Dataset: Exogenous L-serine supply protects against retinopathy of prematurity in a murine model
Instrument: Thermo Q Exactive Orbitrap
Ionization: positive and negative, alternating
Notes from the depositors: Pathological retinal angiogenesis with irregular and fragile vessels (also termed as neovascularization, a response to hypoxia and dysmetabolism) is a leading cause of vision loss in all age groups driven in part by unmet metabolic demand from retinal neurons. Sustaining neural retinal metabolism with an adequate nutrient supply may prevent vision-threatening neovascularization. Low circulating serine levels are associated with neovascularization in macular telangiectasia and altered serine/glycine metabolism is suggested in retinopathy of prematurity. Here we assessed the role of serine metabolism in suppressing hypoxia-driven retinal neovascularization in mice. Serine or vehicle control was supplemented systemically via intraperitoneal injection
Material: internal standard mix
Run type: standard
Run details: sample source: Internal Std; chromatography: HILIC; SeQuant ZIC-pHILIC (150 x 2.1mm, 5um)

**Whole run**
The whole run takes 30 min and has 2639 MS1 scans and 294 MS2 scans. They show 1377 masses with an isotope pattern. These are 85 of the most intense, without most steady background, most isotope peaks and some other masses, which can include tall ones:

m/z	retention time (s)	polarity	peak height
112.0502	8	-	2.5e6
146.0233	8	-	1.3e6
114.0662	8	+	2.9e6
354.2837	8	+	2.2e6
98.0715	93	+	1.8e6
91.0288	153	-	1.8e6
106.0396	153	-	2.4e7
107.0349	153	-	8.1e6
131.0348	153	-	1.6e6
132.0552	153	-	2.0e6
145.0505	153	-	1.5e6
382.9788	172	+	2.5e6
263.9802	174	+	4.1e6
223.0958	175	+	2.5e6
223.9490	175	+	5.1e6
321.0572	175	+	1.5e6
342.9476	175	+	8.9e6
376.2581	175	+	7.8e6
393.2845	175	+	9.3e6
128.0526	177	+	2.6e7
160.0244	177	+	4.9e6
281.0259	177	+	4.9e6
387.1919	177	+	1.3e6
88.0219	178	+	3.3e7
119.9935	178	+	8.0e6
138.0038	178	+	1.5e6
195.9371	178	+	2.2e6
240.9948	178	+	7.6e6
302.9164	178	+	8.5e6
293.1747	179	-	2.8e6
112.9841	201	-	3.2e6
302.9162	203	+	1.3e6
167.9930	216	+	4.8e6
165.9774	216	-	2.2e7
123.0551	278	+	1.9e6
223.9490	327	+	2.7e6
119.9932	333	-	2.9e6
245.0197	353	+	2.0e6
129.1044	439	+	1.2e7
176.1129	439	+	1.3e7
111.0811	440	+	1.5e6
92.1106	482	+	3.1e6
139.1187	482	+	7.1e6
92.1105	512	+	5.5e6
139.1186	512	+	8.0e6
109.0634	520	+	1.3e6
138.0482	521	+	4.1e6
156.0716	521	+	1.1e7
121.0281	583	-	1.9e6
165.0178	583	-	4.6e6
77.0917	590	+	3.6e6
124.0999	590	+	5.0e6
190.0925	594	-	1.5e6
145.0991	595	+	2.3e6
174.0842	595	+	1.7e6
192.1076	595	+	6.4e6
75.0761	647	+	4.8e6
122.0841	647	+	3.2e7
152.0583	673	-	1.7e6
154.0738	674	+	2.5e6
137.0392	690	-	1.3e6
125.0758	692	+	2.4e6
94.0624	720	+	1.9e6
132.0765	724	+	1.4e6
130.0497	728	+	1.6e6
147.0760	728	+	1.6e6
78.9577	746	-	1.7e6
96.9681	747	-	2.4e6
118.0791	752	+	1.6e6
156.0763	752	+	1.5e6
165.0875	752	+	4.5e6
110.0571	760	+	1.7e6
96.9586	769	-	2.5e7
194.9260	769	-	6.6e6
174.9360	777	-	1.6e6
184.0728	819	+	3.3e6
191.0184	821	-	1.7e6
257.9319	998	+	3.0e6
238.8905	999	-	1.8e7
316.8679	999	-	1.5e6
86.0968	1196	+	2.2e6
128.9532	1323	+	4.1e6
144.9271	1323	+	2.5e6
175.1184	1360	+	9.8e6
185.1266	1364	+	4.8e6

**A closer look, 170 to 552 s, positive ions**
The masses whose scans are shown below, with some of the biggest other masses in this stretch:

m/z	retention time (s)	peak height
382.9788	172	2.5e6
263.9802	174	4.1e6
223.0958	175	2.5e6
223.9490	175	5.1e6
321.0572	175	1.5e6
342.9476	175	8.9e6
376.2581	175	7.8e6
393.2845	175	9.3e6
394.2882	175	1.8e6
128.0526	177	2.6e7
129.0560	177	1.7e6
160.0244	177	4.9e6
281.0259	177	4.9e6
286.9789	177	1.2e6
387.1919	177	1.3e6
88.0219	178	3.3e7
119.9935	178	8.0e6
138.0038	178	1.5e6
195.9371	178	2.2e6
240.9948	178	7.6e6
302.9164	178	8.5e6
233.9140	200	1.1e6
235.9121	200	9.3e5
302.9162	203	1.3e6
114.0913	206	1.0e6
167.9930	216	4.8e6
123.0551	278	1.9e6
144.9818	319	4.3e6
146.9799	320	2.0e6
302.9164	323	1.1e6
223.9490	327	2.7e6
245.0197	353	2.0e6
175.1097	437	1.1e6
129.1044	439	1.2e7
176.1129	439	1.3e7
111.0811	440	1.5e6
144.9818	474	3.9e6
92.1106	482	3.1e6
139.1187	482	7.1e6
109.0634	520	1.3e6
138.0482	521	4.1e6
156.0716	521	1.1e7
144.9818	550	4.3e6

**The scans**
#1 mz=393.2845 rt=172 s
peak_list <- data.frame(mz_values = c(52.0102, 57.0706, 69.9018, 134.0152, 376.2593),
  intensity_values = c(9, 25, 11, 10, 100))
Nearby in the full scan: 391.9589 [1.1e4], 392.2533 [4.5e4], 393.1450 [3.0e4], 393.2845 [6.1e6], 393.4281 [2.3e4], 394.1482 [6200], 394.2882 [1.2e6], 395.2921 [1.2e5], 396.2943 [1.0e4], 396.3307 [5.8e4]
Best ion formula, uncertain: C21H37N4O3+. (p = 0.72).
Assigned peaks:
- m/z 57.0706 C4H9+
- m/z 376.2593 C21H34N3O3+ loss of NH3

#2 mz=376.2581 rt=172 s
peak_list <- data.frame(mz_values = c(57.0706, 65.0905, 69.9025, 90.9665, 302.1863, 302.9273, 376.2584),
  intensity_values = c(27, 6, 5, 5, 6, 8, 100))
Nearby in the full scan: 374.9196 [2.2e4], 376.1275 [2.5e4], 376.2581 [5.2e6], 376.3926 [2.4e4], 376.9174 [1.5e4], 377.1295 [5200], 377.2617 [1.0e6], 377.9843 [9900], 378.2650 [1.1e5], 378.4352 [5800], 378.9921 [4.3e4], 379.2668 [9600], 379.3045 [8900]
Elutes with scan 1, which has this ion among its fragments, so it may be a piece broken off in the ion source. From this scan alone: Best ion formula, uncertain: C21H34N3O3+. Another ion of the same compound would help confirm this. (p = 0.70).
Assigned peaks:
- m/z 57.0706 C4H9+
- m/z 302.1863 C17H24N3O2+ loss of C4H10O
- m/z 376.2584 C21H34N3O3+ (precursor)

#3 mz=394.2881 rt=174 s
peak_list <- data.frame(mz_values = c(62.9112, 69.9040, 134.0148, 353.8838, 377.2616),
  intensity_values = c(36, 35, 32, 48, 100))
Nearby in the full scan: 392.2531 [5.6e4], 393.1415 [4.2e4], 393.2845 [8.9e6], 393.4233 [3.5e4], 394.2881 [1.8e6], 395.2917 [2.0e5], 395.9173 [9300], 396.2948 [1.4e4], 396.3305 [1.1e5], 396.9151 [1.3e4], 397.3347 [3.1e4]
Best ion formula, uncertain: C21H37N4O3+. The selected precursor is its M+1 isotope peak.

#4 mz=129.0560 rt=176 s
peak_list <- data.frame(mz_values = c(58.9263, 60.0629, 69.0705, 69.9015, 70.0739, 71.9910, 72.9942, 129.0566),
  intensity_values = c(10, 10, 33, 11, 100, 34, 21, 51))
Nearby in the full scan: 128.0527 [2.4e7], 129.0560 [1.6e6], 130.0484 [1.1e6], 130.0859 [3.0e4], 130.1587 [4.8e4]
The ion is C6H10NS+. The selected precursor is its M+1 isotope peak.

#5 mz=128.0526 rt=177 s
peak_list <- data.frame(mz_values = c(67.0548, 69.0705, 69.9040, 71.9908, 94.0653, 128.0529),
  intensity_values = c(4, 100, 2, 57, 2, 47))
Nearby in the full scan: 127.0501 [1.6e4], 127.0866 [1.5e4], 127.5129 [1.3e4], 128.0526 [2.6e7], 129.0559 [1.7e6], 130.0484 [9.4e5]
The ion is C6H10NS+. (p = 1.00). Likely class: Isothiocyanates.
Assigned peaks:
- m/z 69.0705 C5H9+ loss of CHNS
- m/z 71.9908 C2H2NS+ loss of C4H8
- m/z 128.0529 C6H10NS+ (precursor)

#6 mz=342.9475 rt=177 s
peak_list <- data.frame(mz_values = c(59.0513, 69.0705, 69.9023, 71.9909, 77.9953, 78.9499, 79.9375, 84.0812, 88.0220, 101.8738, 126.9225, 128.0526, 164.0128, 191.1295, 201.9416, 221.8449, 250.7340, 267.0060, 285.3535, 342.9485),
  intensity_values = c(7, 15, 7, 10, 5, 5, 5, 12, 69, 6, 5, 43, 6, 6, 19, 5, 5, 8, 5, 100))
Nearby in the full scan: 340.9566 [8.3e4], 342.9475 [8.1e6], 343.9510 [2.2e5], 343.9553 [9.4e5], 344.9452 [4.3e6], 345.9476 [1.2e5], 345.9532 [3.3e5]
Unassigned.

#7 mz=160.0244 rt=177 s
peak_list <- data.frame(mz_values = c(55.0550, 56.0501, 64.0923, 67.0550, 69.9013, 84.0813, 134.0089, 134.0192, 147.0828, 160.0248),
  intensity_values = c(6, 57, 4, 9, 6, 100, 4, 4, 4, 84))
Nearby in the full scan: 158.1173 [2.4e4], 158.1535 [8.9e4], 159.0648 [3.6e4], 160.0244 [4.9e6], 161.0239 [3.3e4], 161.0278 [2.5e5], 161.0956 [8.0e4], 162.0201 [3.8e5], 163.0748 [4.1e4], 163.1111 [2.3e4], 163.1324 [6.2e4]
Level 4: C6H10NS2+.
Assigned peaks:
- m/z 55.0550 C4H7+
- m/z 56.0501 C3H6N+
- m/z 67.0550 C5H7+ loss of CH3NS2
- m/z 84.0813 C5H10N+ loss of CS2
- m/z 134.0089 C4H8NS2+ loss of C2H2
- m/z 160.0248 C6H10NS2+ (precursor)

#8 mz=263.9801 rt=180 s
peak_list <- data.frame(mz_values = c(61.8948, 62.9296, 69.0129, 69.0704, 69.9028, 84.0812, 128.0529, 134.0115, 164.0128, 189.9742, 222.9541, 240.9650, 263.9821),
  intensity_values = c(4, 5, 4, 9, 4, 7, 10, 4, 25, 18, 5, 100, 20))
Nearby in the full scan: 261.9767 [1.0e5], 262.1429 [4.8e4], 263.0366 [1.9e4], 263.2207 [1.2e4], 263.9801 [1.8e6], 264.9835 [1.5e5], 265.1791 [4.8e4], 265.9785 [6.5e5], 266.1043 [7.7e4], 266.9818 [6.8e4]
Unknown.

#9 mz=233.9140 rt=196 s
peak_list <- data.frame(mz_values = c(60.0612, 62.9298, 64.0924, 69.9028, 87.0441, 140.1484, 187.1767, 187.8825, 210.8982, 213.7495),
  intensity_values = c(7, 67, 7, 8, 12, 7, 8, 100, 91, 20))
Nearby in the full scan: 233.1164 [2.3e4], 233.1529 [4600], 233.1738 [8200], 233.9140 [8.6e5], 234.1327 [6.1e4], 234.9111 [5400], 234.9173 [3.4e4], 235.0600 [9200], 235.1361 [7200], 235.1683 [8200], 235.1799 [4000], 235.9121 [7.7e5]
Likely inorganic or metal-containing ion. (p = 0.80)

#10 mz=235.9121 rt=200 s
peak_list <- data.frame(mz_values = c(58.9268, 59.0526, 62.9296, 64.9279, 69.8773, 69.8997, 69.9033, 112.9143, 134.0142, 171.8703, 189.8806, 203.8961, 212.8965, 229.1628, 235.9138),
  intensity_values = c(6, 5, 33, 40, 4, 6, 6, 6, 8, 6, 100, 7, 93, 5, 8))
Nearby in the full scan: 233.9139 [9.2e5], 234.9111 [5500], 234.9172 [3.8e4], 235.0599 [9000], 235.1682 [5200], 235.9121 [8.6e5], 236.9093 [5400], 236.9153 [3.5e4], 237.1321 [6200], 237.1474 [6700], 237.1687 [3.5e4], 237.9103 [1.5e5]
Likely inorganic or metal-containing ion. (p = 0.80)

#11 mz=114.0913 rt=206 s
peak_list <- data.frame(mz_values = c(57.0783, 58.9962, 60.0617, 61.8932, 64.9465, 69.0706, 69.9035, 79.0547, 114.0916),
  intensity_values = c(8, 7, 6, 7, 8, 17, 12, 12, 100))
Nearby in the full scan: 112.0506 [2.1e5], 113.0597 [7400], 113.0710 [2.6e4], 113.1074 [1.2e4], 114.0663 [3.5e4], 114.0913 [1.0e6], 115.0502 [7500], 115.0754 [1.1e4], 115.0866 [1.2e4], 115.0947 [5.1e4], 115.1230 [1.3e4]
The ion is C6H12NO+. A better scan would help confirm this.

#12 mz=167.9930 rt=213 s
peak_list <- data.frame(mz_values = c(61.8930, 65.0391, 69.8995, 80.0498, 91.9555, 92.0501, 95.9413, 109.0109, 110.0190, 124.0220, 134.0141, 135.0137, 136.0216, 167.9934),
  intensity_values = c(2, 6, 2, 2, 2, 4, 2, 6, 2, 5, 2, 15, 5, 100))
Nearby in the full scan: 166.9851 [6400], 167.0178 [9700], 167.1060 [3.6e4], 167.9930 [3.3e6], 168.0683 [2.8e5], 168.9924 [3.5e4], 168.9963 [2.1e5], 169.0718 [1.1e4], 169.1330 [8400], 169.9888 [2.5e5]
C7H5NS2, seen as [M+H]+. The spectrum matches 2-Mercaptobenzothiazole, S=c1[nH]c2ccccc2s1 (MSI level 2). Belongs to Organoheterocyclic compounds / Benzothiazoles.
Assigned peaks:
- m/z 65.0391 C5H5+
- m/z 92.0501 C6H6N+ loss of CS2
- m/z 109.0109 C6H5S+ loss of CHNS
- m/z 110.0190 C6H6S+•
- m/z 124.0220 C6H6NS+ loss of CS
- m/z 135.0137 C7H5NS+•
- m/z 136.0216 C7H6NS+ loss of S
- m/z 167.9934 C7H6NS2+ (precursor)

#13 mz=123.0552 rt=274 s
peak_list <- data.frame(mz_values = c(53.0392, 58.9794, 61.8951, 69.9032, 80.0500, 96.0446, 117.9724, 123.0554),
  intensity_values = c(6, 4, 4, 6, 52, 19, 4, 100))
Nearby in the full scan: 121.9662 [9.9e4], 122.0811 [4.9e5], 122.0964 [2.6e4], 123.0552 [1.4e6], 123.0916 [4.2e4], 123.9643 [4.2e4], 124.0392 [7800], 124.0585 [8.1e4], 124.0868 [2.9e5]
[M+H]+ of C6H6N2O, probably Nicotinamide, NC(=O)c1cccnc1. (p = 0.86). Likely class: Pyridines and derivatives.
Possible structures for C6H6N2O [M+H]+ (probability):
- Nicotinamide, NC(=O)c1cccnc1 86%
- Isonicotinamide, NC(=O)c1ccncc1 4%
- not listed 10%
Assigned peaks:
- m/z 53.0392 C4H5+ loss of C2H2N2O
- m/z 80.0500 C5H6N+ loss of HNCO
- m/z 96.0446 C5H6NO+ loss of HCN
- m/z 123.0554 C6H7N2O+ (precursor)

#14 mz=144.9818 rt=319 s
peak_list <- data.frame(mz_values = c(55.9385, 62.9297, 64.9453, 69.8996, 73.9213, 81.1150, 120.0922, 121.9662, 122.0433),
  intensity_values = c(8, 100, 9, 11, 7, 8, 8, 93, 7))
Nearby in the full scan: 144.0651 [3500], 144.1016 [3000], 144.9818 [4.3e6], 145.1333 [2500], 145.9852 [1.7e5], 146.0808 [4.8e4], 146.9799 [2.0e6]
Likely inorganic or metal-containing ion. (p = 0.80)

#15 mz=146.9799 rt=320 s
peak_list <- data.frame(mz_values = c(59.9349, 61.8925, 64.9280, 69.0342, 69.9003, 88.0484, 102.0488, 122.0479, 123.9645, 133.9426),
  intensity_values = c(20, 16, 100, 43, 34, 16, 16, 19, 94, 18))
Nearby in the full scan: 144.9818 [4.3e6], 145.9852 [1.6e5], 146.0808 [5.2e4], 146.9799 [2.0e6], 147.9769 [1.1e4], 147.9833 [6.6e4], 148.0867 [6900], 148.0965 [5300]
Likely inorganic or metal-containing ion. (p = 0.65)

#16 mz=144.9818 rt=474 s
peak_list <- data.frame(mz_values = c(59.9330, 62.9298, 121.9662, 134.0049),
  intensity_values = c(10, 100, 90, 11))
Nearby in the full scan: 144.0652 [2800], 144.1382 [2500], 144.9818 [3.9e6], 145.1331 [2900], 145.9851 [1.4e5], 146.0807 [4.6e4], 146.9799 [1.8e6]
Likely inorganic or metal-containing ion. (p = 0.80)

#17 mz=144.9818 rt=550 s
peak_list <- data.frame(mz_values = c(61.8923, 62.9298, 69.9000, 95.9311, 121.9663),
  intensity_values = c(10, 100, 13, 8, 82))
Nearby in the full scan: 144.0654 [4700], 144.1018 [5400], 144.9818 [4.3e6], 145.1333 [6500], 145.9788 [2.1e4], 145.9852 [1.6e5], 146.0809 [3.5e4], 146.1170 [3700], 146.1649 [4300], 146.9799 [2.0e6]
Likely inorganic or metal-containing ion. (p = 0.65)

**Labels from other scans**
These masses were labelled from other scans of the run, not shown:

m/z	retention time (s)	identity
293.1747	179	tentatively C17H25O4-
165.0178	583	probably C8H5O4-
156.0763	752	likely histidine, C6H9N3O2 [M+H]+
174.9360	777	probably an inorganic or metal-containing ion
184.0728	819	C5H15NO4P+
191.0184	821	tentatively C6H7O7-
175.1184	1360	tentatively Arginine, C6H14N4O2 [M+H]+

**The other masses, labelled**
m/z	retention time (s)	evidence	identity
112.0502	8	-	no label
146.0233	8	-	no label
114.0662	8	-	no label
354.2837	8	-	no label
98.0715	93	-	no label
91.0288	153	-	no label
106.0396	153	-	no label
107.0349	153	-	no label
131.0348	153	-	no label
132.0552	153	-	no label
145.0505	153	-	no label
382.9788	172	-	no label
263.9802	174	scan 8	no label
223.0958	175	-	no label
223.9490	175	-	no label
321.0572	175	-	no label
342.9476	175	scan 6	no label
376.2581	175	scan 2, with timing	C21H34N3O3+, probably an in-source fragment of the molecule that gives 393.2845 (tentatively C21H37N4O3+)
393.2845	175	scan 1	tentatively C21H37N4O3+
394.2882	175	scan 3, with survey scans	probably an isotope peak of 393.2845
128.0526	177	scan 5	C6H10NS+
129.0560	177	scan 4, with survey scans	probably an isotope peak of 128.0526
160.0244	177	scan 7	C6H10NS2+
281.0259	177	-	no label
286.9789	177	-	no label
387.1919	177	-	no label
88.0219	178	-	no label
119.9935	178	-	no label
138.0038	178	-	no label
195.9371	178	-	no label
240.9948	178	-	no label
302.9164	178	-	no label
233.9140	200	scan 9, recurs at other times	probably an inorganic or metal-containing ion (perhaps background, or a peak's tail)
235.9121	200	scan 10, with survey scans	probably an isotope peak of 233.9140
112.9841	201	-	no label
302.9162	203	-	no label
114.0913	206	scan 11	probably C6H12NO+
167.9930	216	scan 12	putatively 2-Mercaptobenzothiazole, C7H5NS2 [M+H]+, usually a lab contaminant
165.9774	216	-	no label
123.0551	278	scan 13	likely Nicotinamide, C6H6N2O [M+H]+
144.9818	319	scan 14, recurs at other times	probably an inorganic or metal-containing ion (perhaps background, or a peak's tail)
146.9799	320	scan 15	probably an inorganic or metal-containing ion
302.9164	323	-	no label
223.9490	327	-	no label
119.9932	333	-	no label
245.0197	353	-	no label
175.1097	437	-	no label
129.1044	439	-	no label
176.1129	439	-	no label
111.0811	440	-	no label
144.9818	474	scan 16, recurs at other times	probably an inorganic or metal-containing ion (perhaps background, or a peak's tail)
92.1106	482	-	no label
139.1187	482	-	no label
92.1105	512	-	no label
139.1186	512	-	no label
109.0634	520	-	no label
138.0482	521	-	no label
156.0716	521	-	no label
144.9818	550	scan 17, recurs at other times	probably an inorganic or metal-containing ion (perhaps background, or a peak's tail)
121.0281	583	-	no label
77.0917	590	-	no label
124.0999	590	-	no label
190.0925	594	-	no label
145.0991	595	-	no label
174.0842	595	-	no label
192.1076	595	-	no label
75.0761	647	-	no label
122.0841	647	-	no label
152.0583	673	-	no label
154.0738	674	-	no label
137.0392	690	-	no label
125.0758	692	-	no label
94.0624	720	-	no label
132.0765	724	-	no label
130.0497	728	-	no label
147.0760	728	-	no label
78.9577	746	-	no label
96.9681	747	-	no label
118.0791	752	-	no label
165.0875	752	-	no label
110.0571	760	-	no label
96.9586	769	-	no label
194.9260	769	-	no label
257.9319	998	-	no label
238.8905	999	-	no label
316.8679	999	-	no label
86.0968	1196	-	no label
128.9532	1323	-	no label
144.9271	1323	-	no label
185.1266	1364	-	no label